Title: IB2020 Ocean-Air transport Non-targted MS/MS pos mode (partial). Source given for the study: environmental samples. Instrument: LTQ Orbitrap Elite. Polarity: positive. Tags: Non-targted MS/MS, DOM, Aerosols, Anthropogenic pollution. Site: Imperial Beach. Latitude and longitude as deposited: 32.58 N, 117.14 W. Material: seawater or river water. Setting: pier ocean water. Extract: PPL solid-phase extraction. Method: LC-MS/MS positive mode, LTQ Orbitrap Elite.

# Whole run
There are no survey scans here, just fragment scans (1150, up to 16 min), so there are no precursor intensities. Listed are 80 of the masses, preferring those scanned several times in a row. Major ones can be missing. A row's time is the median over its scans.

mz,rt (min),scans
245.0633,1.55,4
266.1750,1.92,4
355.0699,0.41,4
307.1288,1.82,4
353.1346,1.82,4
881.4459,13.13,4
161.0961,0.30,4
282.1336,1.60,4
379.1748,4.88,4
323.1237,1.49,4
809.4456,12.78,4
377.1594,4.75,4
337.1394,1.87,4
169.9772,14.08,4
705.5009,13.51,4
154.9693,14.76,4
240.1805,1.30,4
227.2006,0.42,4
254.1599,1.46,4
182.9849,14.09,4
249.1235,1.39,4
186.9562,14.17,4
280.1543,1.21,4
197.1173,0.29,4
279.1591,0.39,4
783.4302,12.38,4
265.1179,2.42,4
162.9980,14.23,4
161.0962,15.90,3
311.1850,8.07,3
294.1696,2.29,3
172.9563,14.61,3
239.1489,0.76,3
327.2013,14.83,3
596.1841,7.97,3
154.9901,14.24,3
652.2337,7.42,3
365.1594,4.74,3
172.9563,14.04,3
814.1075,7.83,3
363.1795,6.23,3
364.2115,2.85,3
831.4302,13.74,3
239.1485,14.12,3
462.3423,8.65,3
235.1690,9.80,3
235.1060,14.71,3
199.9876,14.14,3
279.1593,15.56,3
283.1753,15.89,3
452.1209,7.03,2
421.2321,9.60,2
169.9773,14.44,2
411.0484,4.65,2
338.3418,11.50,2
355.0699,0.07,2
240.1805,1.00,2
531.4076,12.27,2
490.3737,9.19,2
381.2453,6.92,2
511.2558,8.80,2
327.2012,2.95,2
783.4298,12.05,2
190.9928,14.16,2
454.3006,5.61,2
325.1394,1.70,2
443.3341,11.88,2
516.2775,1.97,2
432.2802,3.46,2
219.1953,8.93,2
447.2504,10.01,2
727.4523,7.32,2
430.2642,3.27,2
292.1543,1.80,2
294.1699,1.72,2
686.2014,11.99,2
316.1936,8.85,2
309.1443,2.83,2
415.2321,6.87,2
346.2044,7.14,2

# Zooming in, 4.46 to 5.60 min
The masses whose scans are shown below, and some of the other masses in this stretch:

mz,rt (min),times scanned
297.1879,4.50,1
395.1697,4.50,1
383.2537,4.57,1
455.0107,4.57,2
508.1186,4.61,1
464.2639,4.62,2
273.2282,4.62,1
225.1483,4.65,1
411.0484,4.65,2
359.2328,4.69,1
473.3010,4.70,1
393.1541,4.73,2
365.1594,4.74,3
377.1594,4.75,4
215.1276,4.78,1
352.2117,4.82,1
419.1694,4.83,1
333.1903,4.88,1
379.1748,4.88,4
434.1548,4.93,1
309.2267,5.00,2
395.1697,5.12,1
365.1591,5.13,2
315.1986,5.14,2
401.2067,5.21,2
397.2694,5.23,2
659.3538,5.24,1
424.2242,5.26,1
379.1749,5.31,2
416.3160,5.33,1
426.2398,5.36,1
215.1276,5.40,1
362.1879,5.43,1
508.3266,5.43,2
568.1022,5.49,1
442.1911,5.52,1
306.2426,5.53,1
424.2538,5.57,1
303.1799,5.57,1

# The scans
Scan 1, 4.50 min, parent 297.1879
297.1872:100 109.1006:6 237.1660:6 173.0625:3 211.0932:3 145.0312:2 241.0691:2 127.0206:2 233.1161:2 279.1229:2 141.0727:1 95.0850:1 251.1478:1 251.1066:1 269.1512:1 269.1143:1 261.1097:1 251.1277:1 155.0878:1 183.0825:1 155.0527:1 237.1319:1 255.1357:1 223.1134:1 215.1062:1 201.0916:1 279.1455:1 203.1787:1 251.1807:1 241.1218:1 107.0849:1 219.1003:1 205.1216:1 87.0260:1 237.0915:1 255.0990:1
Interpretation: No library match. Tentative formulas, best first: C17H29O2S+ 0.48. Neutral losses: CH2O2 to 251.1807, C2H4O2 to 237.1660. By mass alone: 109.1006 C8H13+, 107.0849 C8H11+, 95.0850 C7H11+.

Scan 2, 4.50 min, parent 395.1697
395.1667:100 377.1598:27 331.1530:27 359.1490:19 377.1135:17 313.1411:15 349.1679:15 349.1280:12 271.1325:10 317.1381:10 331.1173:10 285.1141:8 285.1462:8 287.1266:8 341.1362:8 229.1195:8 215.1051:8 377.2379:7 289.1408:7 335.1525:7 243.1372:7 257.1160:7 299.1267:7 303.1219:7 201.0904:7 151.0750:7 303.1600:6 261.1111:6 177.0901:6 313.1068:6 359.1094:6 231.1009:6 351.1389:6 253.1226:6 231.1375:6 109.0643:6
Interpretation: Fragment formulas: 349.1280 C18H21O7+, 331.1530 C19H23O5+, 313.1411 C19H21O4+. Ion C20H27O8+, likely [M+H]+ of C20H26O8; structure open. Confidence 0.92.

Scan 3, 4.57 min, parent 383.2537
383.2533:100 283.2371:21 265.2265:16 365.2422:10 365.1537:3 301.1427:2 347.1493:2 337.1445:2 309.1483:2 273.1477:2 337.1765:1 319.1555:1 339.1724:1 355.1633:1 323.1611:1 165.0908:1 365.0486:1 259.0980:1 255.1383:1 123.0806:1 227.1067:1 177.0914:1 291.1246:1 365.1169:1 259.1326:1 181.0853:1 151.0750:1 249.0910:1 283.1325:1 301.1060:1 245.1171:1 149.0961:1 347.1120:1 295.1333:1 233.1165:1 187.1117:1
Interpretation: Assigned ions: 365.2422 C20H33N2O4+, 283.2371 C16H31N2O2+, 273.1477 C17H21O3+, 265.2265 C16H29N2O+, 165.0908 C10H13O2+, 123.0806 C8H11O+. Tentative composition C20H35N2O5+. Confidence 0.58.

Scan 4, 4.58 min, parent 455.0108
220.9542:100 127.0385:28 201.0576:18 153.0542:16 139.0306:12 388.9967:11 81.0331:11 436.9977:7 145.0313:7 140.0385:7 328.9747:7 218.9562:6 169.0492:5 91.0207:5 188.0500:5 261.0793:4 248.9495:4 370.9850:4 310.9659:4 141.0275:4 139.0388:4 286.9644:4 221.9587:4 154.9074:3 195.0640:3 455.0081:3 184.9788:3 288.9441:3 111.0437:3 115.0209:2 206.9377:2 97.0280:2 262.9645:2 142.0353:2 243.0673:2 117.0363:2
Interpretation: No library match. No confident formula. By mass alone: 169.0492 C8H9O4+, 153.0542 C8H9O3+, 127.0385 C6H7O3+, 81.0331 C5H5O+.

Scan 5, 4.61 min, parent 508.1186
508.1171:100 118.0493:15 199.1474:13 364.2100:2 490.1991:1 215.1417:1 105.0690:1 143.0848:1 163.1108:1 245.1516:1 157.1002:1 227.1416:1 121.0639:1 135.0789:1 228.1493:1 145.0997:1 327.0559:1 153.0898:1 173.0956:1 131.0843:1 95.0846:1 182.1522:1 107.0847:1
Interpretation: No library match. No confident formula. By mass alone: 163.1108 C11H15O+, 157.1002 C12H13+, 143.0848 C11H11+, 118.0493 C4H8NO3+, 105.0690 C8H9+.

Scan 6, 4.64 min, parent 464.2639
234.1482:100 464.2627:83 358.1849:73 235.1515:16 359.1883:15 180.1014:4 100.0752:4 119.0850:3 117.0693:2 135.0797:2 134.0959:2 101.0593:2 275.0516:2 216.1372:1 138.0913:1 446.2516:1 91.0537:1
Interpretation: Fragment formulas: 358.1849 C17H28NO7+, 234.1482 C14H20NO2+, 180.1014 C10H14NO2+. Tentative composition C25H38NO7+. Confidence 0.54.

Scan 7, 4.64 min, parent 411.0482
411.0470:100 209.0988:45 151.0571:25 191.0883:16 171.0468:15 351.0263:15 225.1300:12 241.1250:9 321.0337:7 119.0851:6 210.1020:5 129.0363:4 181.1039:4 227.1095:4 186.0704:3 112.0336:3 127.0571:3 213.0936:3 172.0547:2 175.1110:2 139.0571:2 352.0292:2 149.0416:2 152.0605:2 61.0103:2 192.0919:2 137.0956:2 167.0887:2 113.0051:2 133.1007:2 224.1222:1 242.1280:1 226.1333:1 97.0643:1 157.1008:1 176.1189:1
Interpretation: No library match. Tentative formulas, best first: C16H20BrN4O2S+ 0.63. Top candidate: [M+H]+ of C16H19BrN4O2S. Under C16H20BrN4O2S+: peaks explained: 351.0263 C14H16BrN4S+, 321.0337 C13H14BrN4O+, 209.0988 C12H17OS+, 191.0883 C12H15S+, 171.0468 C8H11O2S+, 151.0571 C9H11S+. Neutral losses: C2H4O2 to 351.0263.

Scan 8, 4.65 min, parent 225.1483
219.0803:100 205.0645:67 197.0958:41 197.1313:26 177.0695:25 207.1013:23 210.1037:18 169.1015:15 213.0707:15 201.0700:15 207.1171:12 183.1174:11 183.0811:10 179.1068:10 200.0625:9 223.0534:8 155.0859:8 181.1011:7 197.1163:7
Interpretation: The ion is C13H21O3+. This scan alone may not settle the call.

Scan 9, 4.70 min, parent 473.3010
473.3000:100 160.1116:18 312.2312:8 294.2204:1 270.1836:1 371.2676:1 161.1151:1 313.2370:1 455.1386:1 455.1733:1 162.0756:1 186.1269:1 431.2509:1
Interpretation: Assigned product ions: 312.2312 C21H30NO+, 294.2204 C21H28N+, 270.1836 C18H24NO+, 160.1116 C11H14N+. Ion C27H41N2O5+, likely [M+H]+ of C27H40N2O5; structure open. Confidence 0.74.
Structure candidates for C27H40N2O5 [M+H]+, most likely first: 0.10 CC(=O)C1CCC2C3CCC4=CC(=NOCC(=O)NCCCC(=O)O)CCC4(C)C3CCC12C (in silico) | 0.05 COC(=O)C(C)NC(=O)CON=C1C=C2CCC3C(CCC4(C)C(C(C)=O)CCC34)C2(C)CC1 (in silico) | 0.04 CC(=O)C1CCC2C3CCC4=CC(=NOC(=O)C(NC(=O)O)C(C)C)CCC4(C)C3CCC12C | 0.81 none of these

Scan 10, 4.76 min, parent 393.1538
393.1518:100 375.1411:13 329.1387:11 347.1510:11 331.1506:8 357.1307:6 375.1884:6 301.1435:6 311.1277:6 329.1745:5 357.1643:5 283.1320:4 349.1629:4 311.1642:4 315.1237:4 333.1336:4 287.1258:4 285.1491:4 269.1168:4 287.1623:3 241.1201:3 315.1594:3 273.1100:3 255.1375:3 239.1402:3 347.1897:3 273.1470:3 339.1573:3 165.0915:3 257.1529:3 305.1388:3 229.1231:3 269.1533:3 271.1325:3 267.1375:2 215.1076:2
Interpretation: Peaks explained: 375.1411 C20H23O7+, 357.1307 C20H21O6+. Ion C20H25O8+, likely [M+H]+ of C20H24O8; structure open.

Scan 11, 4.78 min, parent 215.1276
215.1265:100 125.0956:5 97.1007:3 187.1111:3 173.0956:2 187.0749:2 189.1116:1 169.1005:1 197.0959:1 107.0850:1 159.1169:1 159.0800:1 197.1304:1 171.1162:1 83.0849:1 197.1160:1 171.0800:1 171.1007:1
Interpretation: Assigned product ions: 189.1116 C9H17O4+, 125.0956 C8H13O+, 107.0850 C8H11+, 97.1007 C7H13+. Tentative composition C11H19O4+.

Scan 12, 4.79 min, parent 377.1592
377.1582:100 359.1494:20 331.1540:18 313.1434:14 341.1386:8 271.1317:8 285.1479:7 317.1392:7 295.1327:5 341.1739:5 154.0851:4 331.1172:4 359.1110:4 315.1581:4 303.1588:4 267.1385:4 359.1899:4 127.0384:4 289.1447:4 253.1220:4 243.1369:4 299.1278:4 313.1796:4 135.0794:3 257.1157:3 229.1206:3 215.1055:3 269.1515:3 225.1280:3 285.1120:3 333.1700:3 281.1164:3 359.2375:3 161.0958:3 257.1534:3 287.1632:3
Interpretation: Peaks explained: 295.1327 C19H19O3+, 285.1479 C18H21O3+, 271.1317 C17H19O3+. Ion C20H25O7+, likely [M+H]+ of C20H24O7; structure open.

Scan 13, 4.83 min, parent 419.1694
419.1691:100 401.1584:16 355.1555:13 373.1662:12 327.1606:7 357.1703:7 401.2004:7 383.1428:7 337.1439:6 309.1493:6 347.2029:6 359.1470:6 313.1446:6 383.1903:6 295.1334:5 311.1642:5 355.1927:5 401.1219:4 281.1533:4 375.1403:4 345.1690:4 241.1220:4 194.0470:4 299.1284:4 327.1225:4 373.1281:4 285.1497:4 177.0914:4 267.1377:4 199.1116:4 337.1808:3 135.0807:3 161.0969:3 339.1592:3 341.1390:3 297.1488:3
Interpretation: Fragment formulas: 401.1584 C22H25O7+, 359.1470 C20H23O6+, 345.1690 C20H25O5+, 327.1225 C19H19O5+, 281.1533 C19H21O2+, 241.1220 C16H17O2+. The ion is C22H27O8+.

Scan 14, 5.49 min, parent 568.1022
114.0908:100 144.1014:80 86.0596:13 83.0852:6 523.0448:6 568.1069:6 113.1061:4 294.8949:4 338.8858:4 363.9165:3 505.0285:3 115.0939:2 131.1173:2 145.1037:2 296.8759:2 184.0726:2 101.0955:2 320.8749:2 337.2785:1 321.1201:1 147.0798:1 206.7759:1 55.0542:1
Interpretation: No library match. No confident formula. By mass alone: 144.1014 C7H14NO2+, 114.0908 C6H12NO+, 86.0596 C4H8NO+, 83.0852 C6H11+.

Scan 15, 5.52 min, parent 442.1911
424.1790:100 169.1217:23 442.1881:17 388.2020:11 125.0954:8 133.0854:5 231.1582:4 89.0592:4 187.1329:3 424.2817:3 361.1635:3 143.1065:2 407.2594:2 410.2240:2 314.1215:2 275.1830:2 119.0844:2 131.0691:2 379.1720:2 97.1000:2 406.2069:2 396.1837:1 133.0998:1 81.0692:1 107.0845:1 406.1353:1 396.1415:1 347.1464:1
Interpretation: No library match. No confident formula. Neutral losses: H2O to 424.1790. By mass alone: 169.1217 C10H17O2+, 133.0854 C6H13O3+, 125.0954 C8H13O+.

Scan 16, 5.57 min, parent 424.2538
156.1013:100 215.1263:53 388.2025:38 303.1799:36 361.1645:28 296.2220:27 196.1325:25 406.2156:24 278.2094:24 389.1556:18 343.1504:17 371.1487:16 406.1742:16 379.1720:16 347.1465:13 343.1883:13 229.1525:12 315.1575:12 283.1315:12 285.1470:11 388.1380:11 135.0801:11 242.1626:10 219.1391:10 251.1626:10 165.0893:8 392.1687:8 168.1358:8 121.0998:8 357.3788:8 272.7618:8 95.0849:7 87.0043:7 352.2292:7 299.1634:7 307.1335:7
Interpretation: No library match. No confident formula. By mass alone: 156.1013 C8H14NO2+, 135.0801 C9H11O+, 95.0849 C7H11+.

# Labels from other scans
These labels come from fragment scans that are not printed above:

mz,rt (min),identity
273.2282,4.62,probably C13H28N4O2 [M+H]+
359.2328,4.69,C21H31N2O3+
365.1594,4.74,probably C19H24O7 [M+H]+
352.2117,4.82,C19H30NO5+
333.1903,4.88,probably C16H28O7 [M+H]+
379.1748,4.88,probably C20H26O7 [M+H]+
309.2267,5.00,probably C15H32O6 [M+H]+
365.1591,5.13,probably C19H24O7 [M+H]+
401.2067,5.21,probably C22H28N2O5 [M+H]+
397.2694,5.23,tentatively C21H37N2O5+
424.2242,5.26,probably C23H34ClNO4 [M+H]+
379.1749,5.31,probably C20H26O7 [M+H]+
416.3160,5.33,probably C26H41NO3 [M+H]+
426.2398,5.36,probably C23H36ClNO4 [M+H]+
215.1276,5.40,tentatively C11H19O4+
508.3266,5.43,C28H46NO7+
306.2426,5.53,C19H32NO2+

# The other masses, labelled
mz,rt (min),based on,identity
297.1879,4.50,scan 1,not assigned
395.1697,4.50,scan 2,probably C20H26O8 [M+H]+
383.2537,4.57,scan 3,tentatively C20H35N2O5+
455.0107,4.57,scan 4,not assigned
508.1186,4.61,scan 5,not assigned
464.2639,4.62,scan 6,tentatively C25H38NO7+
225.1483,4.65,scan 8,probably C13H21O3+
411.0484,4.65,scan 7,not assigned
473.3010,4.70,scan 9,probably C27H40N2O5 [M+H]+
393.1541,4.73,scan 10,probably C20H24O8 [M+H]+
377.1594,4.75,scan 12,probably C20H24O7 [M+H]+
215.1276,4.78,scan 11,tentatively C11H19O4+
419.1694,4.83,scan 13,probably C22H27O8+
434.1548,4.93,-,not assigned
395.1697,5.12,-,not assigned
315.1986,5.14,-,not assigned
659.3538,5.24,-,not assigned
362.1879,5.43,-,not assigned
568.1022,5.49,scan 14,not assigned
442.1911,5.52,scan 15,not assigned
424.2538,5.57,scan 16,not assigned
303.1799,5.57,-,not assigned